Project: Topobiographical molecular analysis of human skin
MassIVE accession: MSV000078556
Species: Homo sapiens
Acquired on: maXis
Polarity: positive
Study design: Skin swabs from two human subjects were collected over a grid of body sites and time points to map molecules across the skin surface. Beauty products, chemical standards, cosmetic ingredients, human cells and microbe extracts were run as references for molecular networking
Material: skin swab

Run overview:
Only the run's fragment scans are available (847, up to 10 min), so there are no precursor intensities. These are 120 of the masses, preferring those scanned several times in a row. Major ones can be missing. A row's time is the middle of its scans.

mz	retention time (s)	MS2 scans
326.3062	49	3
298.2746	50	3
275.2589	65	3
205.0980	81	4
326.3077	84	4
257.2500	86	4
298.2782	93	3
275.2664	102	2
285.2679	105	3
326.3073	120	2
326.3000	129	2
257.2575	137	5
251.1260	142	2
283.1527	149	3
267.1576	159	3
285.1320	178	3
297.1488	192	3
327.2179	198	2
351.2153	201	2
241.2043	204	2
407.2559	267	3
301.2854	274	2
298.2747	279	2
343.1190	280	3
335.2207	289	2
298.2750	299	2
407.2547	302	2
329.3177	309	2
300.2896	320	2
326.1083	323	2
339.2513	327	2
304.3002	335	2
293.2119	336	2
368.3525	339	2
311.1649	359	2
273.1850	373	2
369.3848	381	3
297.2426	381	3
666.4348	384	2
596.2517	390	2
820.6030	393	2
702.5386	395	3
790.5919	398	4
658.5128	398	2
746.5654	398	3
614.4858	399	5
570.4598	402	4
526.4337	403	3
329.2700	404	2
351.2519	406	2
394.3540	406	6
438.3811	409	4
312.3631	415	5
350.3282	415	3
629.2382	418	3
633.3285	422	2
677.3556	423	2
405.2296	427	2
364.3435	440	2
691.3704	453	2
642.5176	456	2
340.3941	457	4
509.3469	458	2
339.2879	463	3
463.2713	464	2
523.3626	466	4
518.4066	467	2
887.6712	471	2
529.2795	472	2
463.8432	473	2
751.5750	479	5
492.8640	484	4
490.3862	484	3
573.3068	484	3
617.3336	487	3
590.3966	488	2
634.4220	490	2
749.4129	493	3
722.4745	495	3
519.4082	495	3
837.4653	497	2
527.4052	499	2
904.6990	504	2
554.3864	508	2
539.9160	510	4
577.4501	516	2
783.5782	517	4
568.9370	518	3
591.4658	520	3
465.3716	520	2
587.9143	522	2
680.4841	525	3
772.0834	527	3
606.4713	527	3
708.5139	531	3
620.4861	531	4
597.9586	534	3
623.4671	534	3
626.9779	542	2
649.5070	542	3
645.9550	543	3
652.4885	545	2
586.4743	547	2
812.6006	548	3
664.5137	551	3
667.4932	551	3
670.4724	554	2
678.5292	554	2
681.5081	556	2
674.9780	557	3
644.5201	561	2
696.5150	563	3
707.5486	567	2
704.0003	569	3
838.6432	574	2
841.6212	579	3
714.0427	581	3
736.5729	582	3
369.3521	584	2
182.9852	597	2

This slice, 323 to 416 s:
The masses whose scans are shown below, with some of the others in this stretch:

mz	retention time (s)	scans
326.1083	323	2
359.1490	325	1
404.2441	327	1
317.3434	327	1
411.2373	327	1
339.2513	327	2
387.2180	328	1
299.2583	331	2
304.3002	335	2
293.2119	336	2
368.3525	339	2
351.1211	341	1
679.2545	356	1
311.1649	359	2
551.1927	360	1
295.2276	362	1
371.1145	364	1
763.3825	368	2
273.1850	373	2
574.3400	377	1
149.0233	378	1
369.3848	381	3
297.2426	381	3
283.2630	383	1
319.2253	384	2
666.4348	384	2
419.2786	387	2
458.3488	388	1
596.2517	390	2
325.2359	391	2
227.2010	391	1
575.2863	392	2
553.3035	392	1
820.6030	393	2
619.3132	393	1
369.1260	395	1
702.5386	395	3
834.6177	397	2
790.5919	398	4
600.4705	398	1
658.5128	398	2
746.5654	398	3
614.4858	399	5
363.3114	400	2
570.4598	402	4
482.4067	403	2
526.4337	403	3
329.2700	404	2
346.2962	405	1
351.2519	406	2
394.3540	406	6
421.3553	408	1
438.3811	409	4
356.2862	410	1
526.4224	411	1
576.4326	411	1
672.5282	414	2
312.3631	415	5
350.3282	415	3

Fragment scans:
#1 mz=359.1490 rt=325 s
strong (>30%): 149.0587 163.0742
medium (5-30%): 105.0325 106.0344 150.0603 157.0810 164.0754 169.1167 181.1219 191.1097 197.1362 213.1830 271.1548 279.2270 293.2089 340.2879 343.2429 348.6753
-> [M+H]+ of C20H22O6; a weak lead is Triethylene glycol dibenzoate, O=C(OCCOCCOCCOC(=O)c1ccccc1)c1ccccc1 or something close to it. (p = 0.58).
Candidates for C20H22O6 [M+H]+, with the chance of each: Triethylene glycol dibenzoate, O=C(OCCOCCOCCOC(=O)c1ccccc1)c1ccccc1: 0.43; other: 0.57
Annotated peaks: 105.0325: C7H5O+; 149.0587: C9H9O2+; 163.0742: C10H11O2+; 181.1219: C11H17O2+

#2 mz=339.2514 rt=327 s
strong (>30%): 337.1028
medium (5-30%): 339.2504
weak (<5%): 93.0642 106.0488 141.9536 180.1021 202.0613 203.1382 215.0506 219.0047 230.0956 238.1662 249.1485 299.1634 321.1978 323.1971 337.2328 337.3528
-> Tentative composition C18H36NaO4+. This scan alone may not settle the call. Some main peaks are unassigned, so the spectrum may be mixed.

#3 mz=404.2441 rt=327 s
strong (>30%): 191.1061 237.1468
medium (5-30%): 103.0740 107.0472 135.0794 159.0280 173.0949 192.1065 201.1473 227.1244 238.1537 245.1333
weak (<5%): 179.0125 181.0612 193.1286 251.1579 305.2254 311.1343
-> Tentative composition C23H34NO5+. This scan alone may not settle the call. (p = 0.81).
Annotated peaks: 103.0740: C5H11O2+; 107.0472: C7H7O+; 135.0794: C9H11O+; 159.0280: C6H7O5+; 173.0949: C12H13O+; 191.1061: C12H15O2+; 201.1473: C11H21O3+; 227.1244: C12H19O4+; 237.1468: C14H21O3+

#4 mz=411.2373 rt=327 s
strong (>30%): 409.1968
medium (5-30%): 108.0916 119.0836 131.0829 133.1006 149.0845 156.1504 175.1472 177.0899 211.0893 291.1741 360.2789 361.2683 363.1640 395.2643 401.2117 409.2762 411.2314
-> Tentative composition C20H36NaO7+. Another ion of the same compound would help confirm this. Some main peaks are unassigned, so the spectrum may be mixed.

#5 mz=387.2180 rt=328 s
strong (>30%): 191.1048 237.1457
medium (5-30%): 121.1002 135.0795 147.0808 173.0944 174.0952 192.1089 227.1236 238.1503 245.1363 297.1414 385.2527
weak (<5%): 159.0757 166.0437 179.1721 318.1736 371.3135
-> [M+H]+ of C23H30O5; best candidate, uncertain: CCOCC(O)COc1ccc(C(C)(C)c2ccc(OCC3CO3)cc2)cc1. (p = 0.68).
Candidates for C23H30O5 [M+H]+, with the chance of each: CCOCC(O)COc1ccc(C(C)(C)c2ccc(OCC3CO3)cc2)cc1: 0.68; other: 0.32
Annotated peaks: 121.1002: C9H13+; 135.0795: C9H11O+; 147.0808: C10H11O+; 173.0944: C12H13O+; 191.1048: C12H15O2+; 237.1457: C14H21O3+; 245.1363: C12H21O5+

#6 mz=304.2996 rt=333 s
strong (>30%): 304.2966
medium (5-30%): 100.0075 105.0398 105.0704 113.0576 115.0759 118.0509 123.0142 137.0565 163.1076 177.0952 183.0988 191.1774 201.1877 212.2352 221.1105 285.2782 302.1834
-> Tentative composition C21H38N+. This scan alone may not settle the call.

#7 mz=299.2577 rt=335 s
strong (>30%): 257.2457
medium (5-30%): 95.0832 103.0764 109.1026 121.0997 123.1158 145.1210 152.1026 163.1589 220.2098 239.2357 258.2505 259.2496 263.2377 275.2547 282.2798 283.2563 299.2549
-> Tentative composition C18H35O3+. (p = 0.87).
Candidates for C18H34O3 [M+H]+, with the chance of each: FA 18:1+1O, CCCCCCCCC1OC1CCCCCCCC(=O)O: 0.25; 10-Oxooctadecanoic acid, CCCCCCCCC(=O)CCCCCCCCC(=O)O: 0.06; other: 0.69
Annotated peaks: 95.0832: C7H11+; 103.0764: C5H11O2+; 121.0997: C9H13+; 123.1158: C9H15+; 145.1210: C8H17O2+; 239.2357: C16H31O+ loss of C2H4O2; 257.2457: C16H33O2+ loss of C2H2O; 263.2377: C18H31O+ loss of 2 H2O; 299.2549: C18H35O3+ (precursor)

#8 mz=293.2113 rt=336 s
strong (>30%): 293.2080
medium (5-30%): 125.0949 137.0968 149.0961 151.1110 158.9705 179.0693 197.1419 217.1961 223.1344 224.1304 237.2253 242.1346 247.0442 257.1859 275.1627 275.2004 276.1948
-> Tentative composition C18H29O3+.

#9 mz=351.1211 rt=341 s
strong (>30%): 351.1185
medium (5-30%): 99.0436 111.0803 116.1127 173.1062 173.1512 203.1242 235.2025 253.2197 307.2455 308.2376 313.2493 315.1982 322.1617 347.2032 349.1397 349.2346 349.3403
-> Ion formula C19H20NaO5+; adduct and structure open. Another ion of the same compound would help confirm this.

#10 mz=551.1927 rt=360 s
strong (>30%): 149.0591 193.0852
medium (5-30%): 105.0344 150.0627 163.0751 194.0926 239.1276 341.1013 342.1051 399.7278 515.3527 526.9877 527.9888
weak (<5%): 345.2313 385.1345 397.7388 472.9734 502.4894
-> Likely formula C30H30O10 ([M+H]+, ion C30H31O10+). (p = 0.93).
Candidates for C30H30O10 [M+H]+, with the chance of each: O=C(OCCOCCOC(=O)c1ccccc1C(=O)OCCOCCOC(=O)c1ccccc1)c1ccccc1 (in silico): 0.22; other: 0.78
Annotated peaks: 105.0344: C7H5O+; 149.0591: C9H9O2+; 163.0751: C10H11O2+; 193.0852: C11H13O3+; 239.1276: C13H19O4+; 341.1013: C19H17O6+

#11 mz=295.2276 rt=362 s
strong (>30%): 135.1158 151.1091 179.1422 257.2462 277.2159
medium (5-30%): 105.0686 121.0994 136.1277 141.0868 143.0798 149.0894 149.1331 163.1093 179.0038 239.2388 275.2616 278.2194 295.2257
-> Ion formula C18H31O3+; adduct and structure open. (p = 0.99).
Annotated peaks: 105.0686: C8H9+; 121.0994: C9H13+; 135.1158: C10H15+; 149.1331: C11H17+; 151.1091: C10H15O+; 163.1093: C11H15O+; 179.1422: C12H19O+; 277.2159: C18H29O2+ loss of H2O; 295.2257: C18H31O3+ (precursor)

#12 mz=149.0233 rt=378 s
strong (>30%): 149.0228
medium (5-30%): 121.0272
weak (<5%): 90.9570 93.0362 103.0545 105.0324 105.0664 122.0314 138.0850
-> Ion formula C8H5O3+; adduct and structure open. (p = 1.00).
Annotated peaks: 105.0324: C7H5O+ loss of CO2; 121.0272: C7H5O2+ loss of CO; 149.0228: C8H5O3+ (precursor)

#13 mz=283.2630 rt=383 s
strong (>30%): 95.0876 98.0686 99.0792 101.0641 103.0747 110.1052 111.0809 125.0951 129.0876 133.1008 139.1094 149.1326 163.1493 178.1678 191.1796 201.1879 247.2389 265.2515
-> Ion formula C18H35O2+; adduct and structure open. (p = 0.97).
Candidates for C18H34O2 [M+H]+, with the chance of each: 9-decyloxonan-2-one, CCCCCCCCCCC1CCCCCCC(=O)O1: 0.06; 5-tetradecyloxolan-2-one, CCCCCCCCCCCCCCC1CCC(=O)O1: 0.06; other: 0.88
Annotated peaks: 99.0792: C6H11O+; 103.0747: C5H11O2+; 111.0809: C7H11O+; 125.0951: C8H13O+; 133.1008: C10H13+; 139.1094: C9H15O+; 149.1326: C11H17+; 247.2389: C18H31+ loss of 2 H2O; 265.2515: C18H33O+ loss of H2O

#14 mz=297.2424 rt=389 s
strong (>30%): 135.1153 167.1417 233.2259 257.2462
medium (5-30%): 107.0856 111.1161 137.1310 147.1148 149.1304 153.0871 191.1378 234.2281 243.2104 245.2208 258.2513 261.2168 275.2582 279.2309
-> Ion formula C18H33O3+; adduct and structure open. (p = 0.99).
Annotated peaks: 107.0856: C8H11+; 111.1161: C8H15+; 135.1153: C10H15+; 137.1310: C10H17+; 147.1148: C11H15+; 149.1304: C11H17+; 167.1417: C11H19O+; 233.2259: C17H29+ loss of CH2O2 + H2O; 243.2104: C18H27+ loss of 3 H2O; 261.2168: C18H29O+ loss of 2 H2O; 279.2309: C18H31O2+ loss of H2O

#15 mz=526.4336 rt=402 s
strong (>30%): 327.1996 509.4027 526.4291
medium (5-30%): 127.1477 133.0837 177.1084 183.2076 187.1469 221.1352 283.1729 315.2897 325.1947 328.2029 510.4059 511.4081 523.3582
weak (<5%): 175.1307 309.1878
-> Likely formula C27H56O8 ([M+NH4]+, ion C27H60NO8+). This scan alone may not settle the call. (p = 0.80).
Candidates for C27H56O8 [M+NH4]+, with the chance of each: CCCCCCCCCCCCCOCCOCCOCCOCCOCCOCCOCCO: 0.16; CC(C)CCCCCCCCCCOCCOCCOCCOCCOCCOCCOCCO: 0.12; other: 0.72
Annotated peaks: 127.1477: C9H19+; 175.1307: C9H19O3+; 183.2076: C13H27+; 187.1469: C14H19+; 221.1352: C10H21O5+; 283.1729: C12H27O7+; 327.1996: C14H31O8+; 509.4027: C27H57O8+ loss of NH3; 526.4291: C27H60NO8+ (precursor)

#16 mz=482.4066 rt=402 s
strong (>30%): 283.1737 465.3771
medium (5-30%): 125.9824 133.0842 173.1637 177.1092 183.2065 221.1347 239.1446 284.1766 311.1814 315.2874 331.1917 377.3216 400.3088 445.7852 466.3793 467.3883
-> Likely formula C25H52O7 ([M+NH4]+, ion C25H56NO7+). (p = 0.84). Likely class: Organooxygen compounds. This scan alone may not settle the call.
Candidates for C25H52O7 [M+NH4]+, with the chance of each: CCCCCCCCCCCCCOCCOCCOCCOCCOCCOCCO: 0.27; CC(C)CCCCCCCCCCOCCOCCOCCOCCOCCOCCO: 0.12; other: 0.61
Annotated peaks: 221.1347: C10H21O5+; 283.1737: C12H27O7+; 377.3216: C21H45O5+; 465.3771: C25H53O7+ loss of NH3

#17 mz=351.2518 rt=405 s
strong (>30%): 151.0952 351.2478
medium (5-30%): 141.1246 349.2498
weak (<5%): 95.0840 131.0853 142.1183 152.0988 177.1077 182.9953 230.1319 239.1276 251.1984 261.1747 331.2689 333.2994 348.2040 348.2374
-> Likely the lipid MG 16:1 (C19H36O4, [M+Na]+). Another ion of the same compound would help confirm this. (p = 0.73).
Annotated peaks: 131.0853: C10H11+; 151.0952: C6H15O4+; 351.2478: C19H36NaO4+ (precursor)

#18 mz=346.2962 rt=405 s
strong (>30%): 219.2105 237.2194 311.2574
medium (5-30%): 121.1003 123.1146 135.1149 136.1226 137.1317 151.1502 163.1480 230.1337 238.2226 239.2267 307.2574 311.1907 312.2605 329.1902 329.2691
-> Appears at about the same time as scan 17, and together they fit one molecule, C19H36O4, as [M+Na]+ there and [M+NH4]+ here. That would make the ion C19H40NO4+.
Annotated peaks: 121.1003: C9H13+; 123.1146: C9H15+; 135.1149: C10H15+; 137.1317: C10H17+; 163.1480: C12H19+; 219.2105: C16H27+; 237.2194: C16H29O+; 311.2574: C19H35O3+ loss of H2O + NH3; 329.2691: C19H37O4+ loss of NH3

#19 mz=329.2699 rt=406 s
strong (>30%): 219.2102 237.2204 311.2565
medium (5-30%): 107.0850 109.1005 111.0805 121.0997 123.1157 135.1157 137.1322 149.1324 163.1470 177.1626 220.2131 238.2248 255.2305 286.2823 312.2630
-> Appears at about the same time as scan 17, and together they fit one molecule, C19H36O4, as [M+Na]+ there and [M+H]+ here. Likely the lipid MG 16:1 (C19H36O4, [M+H]+). (p = 0.76).
Annotated peaks: 107.0850: C8H11+; 109.1005: C8H13+; 111.0805: C7H11O+; 121.0997: C9H13+; 123.1157: C9H15+; 135.1157: C10H15+; 137.1322: C10H17+; 149.1324: C11H17+; 163.1470: C12H19+; 177.1626: C13H21+; 219.2102: C16H27+; 237.2204: C16H29O+ loss of C3H8O3; 255.2305: C16H31O2+ loss of C3H6O2; 311.2565: C19H35O3+ loss of H2O

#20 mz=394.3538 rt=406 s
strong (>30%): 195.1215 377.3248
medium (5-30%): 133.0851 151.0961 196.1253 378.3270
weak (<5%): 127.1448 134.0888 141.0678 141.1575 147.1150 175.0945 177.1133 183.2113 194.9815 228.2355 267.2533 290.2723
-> Likely formula C21H44O5 ([M+NH4]+, ion C21H48NO5+). (p = 0.89). Likely class: Organooxygen compounds.
Candidates for C21H44O5 [M+NH4]+, with the chance of each: 2-[2-[2-(2-tridecoxyethoxy)ethoxy]ethoxy]ethanol, CCCCCCCCCCCCCOCCOCCOCCOCCO: 0.25; 2-[2-[2-[2-(11-methyldodecoxy)ethoxy]ethoxy]ethoxy]ethanol, CC(C)CCCCCCCCCCOCCOCCOCCOCCO: 0.03; other: 0.72
Annotated peaks: 147.1150: C11H15+; 151.0961: C6H15O4+; 195.1215: C8H19O5+; 377.3248: C21H45O5+ loss of NH3

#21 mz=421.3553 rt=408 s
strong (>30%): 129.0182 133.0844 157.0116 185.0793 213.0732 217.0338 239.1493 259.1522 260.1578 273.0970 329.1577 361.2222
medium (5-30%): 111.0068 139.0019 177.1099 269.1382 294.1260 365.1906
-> Tentative composition C23H49O6+. This scan alone may not settle the call. Some main peaks are unassigned, so the spectrum may be mixed.

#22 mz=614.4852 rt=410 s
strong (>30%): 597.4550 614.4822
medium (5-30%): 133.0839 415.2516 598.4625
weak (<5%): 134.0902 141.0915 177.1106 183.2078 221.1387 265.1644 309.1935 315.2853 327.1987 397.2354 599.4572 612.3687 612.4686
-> Likely formula C31H64O10 ([M+NH4]+, ion C31H68NO10+). (p = 0.92).
Annotated peaks: 133.0839: C6H13O3+; 141.0915: C8H13O2+; 177.1106: C8H17O4+; 183.2078: C13H27+; 221.1387: C10H21O5+; 265.1644: C12H25O6+; 315.2853: C19H39O3+; 327.1987: C14H31O8+; 415.2516: C18H39O10+; 597.4550: C31H65O10+ loss of NH3; 614.4822: C31H68NO10+ (precursor)

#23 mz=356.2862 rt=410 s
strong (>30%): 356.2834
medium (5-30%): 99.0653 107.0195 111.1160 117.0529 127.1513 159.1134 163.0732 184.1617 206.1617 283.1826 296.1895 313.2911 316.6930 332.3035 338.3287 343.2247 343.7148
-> Tentative composition C21H39O4+. What was isolated is the M+1 isotope of that ion.

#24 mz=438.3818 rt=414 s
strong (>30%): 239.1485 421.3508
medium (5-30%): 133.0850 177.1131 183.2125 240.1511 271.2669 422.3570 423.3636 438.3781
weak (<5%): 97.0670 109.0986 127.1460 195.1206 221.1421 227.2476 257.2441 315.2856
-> Likely formula C23H48O6 ([M+NH4]+, ion C23H52NO6+). (p = 0.93).
Candidates for C23H48O6 [M+NH4]+, with the chance of each: 2-[2-[2-[2-(2-tridecoxyethoxy)ethoxy]ethoxy]ethoxy]ethanol, CCCCCCCCCCCCCOCCOCCOCCOCCOCCO: 0.37; CCCCCCCCCCC(C)COCCOCCOCCOCCOCCO (in silico): 0.03; other: 0.60
Annotated peaks: 195.1206: C8H19O5+; 239.1485: C10H23O6+; 421.3508: C23H49O6+ loss of NH3; 438.3781: C23H52NO6+ (precursor)

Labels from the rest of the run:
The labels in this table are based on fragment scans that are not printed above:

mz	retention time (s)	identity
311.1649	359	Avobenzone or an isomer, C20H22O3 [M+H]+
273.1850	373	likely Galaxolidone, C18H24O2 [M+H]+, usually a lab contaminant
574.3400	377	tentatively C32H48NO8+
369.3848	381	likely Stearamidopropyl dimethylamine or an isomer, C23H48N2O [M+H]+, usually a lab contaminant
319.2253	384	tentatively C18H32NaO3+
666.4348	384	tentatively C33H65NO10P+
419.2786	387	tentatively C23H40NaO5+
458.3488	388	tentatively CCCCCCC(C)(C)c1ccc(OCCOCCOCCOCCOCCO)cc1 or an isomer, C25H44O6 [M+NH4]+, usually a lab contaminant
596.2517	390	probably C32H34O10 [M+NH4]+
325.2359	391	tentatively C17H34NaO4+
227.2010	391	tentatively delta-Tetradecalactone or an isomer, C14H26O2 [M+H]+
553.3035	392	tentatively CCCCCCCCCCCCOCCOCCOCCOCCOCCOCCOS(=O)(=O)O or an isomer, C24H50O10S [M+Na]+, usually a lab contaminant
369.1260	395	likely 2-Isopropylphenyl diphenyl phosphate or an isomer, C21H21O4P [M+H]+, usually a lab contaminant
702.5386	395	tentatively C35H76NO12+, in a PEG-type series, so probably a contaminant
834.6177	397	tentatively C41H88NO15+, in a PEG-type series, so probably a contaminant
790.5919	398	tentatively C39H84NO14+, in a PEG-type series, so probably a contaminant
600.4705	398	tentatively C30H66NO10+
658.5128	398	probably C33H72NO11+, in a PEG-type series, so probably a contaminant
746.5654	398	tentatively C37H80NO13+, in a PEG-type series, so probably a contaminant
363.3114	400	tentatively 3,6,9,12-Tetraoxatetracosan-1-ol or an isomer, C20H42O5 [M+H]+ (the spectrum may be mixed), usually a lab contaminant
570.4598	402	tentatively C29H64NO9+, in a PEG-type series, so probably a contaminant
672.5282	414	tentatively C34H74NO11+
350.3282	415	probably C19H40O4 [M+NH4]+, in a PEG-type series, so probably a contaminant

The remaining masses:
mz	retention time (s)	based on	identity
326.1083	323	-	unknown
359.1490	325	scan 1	tentatively Triethylene glycol dibenzoate or an isomer, C20H22O6 [M+H]+, usually a lab contaminant
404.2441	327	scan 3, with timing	probably [M+NH4]+ of the molecule that gives 387.2180 (tentatively CCOCC(O)COc1ccc(C(C)(C)c2ccc(OCC3CO3)cc2)cc1)
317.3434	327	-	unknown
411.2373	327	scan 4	tentatively C20H36NaO7+ (the spectrum may be mixed)
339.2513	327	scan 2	tentatively C18H36NaO4+ (the spectrum may be mixed)
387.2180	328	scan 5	tentatively CCOCC(O)COc1ccc(C(C)(C)c2ccc(OCC3CO3)cc2)cc1, C23H30O5 [M+H]+
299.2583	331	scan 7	tentatively C18H35O3+
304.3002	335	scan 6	tentatively C21H38N+
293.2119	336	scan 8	tentatively C18H29O3+
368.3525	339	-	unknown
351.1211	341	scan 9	probably C19H20NaO5+
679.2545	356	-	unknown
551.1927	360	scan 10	probably C30H30O10 [M+H]+
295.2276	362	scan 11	C18H31O3+
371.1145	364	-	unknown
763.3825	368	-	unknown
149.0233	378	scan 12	C8H5O3+
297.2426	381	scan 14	C18H33O3+
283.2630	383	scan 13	C18H35O2+
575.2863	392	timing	probably [M+2Na-H]+ of the molecule that gives 553.3035 (tentatively CCCCCCCCCCCCOCCOCCOCCOCCOCCOCCOS(=O)(=O)O or an isomer), usually a lab contaminant
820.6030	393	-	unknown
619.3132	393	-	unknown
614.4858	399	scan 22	probably C31H64O10 [M+NH4]+, in a PEG-type series, so probably a contaminant
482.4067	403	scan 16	probably C25H52O7 [M+NH4]+, in a PEG-type series, so probably a contaminant
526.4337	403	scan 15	probably C27H56O8 [M+NH4]+, in a PEG-type series, so probably a contaminant
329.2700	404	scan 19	likely MG 16:1, C19H36O4 [M+H]+
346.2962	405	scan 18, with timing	probably [M+NH4]+ of the molecule that gives 329.2700 (likely MG 16:1)
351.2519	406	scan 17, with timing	probably [M+Na]+ of the molecule that gives 329.2700 (likely MG 16:1)
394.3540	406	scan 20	probably C21H44O5 [M+NH4]+, in a PEG-type series, so probably a contaminant
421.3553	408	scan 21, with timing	probably [M+H]+ of the molecule that gives 438.3811 (C23H48O6), in a PEG-type series, so probably a contaminant
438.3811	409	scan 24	probably C23H48O6 [M+NH4]+, in a PEG-type series, so probably a contaminant
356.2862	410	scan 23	perhaps an isotope peak of C21H39O4+
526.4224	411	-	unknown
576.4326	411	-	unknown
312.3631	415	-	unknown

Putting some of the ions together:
- At 328 s, 2 masses probably come from one molecule, tentatively CCOCC(O)COc1ccc(C(C)(C)c2ccc(OCC3CO3)cc2)cc1 (C23H30O5): 387.2180 [M+H]+ and 404.2441 [M+NH4]+.
- At 392 s, 2 masses probably come from one molecule, tentatively CCCCCCCCCCCCOCCOCCOCCOCCOCCOCCOS(=O)(=O)O or an isomer (C24H50O10S), usually a lab contaminant: 553.3035 [M+Na]+ and 575.2863 [M+2Na-H]+.
- At 404 s, 3 masses probably come from one molecule, likely MG 16:1 (C19H36O4): 329.2700 [M+H]+, 351.2519 [M+Na]+ and 346.2962 [M+NH4]+.
- At 409 s, 2 masses probably come from one molecule, C23H48O6, in a PEG-type series, so probably a contaminant: 438.3811 [M+NH4]+ and 421.3553 [M+H]+.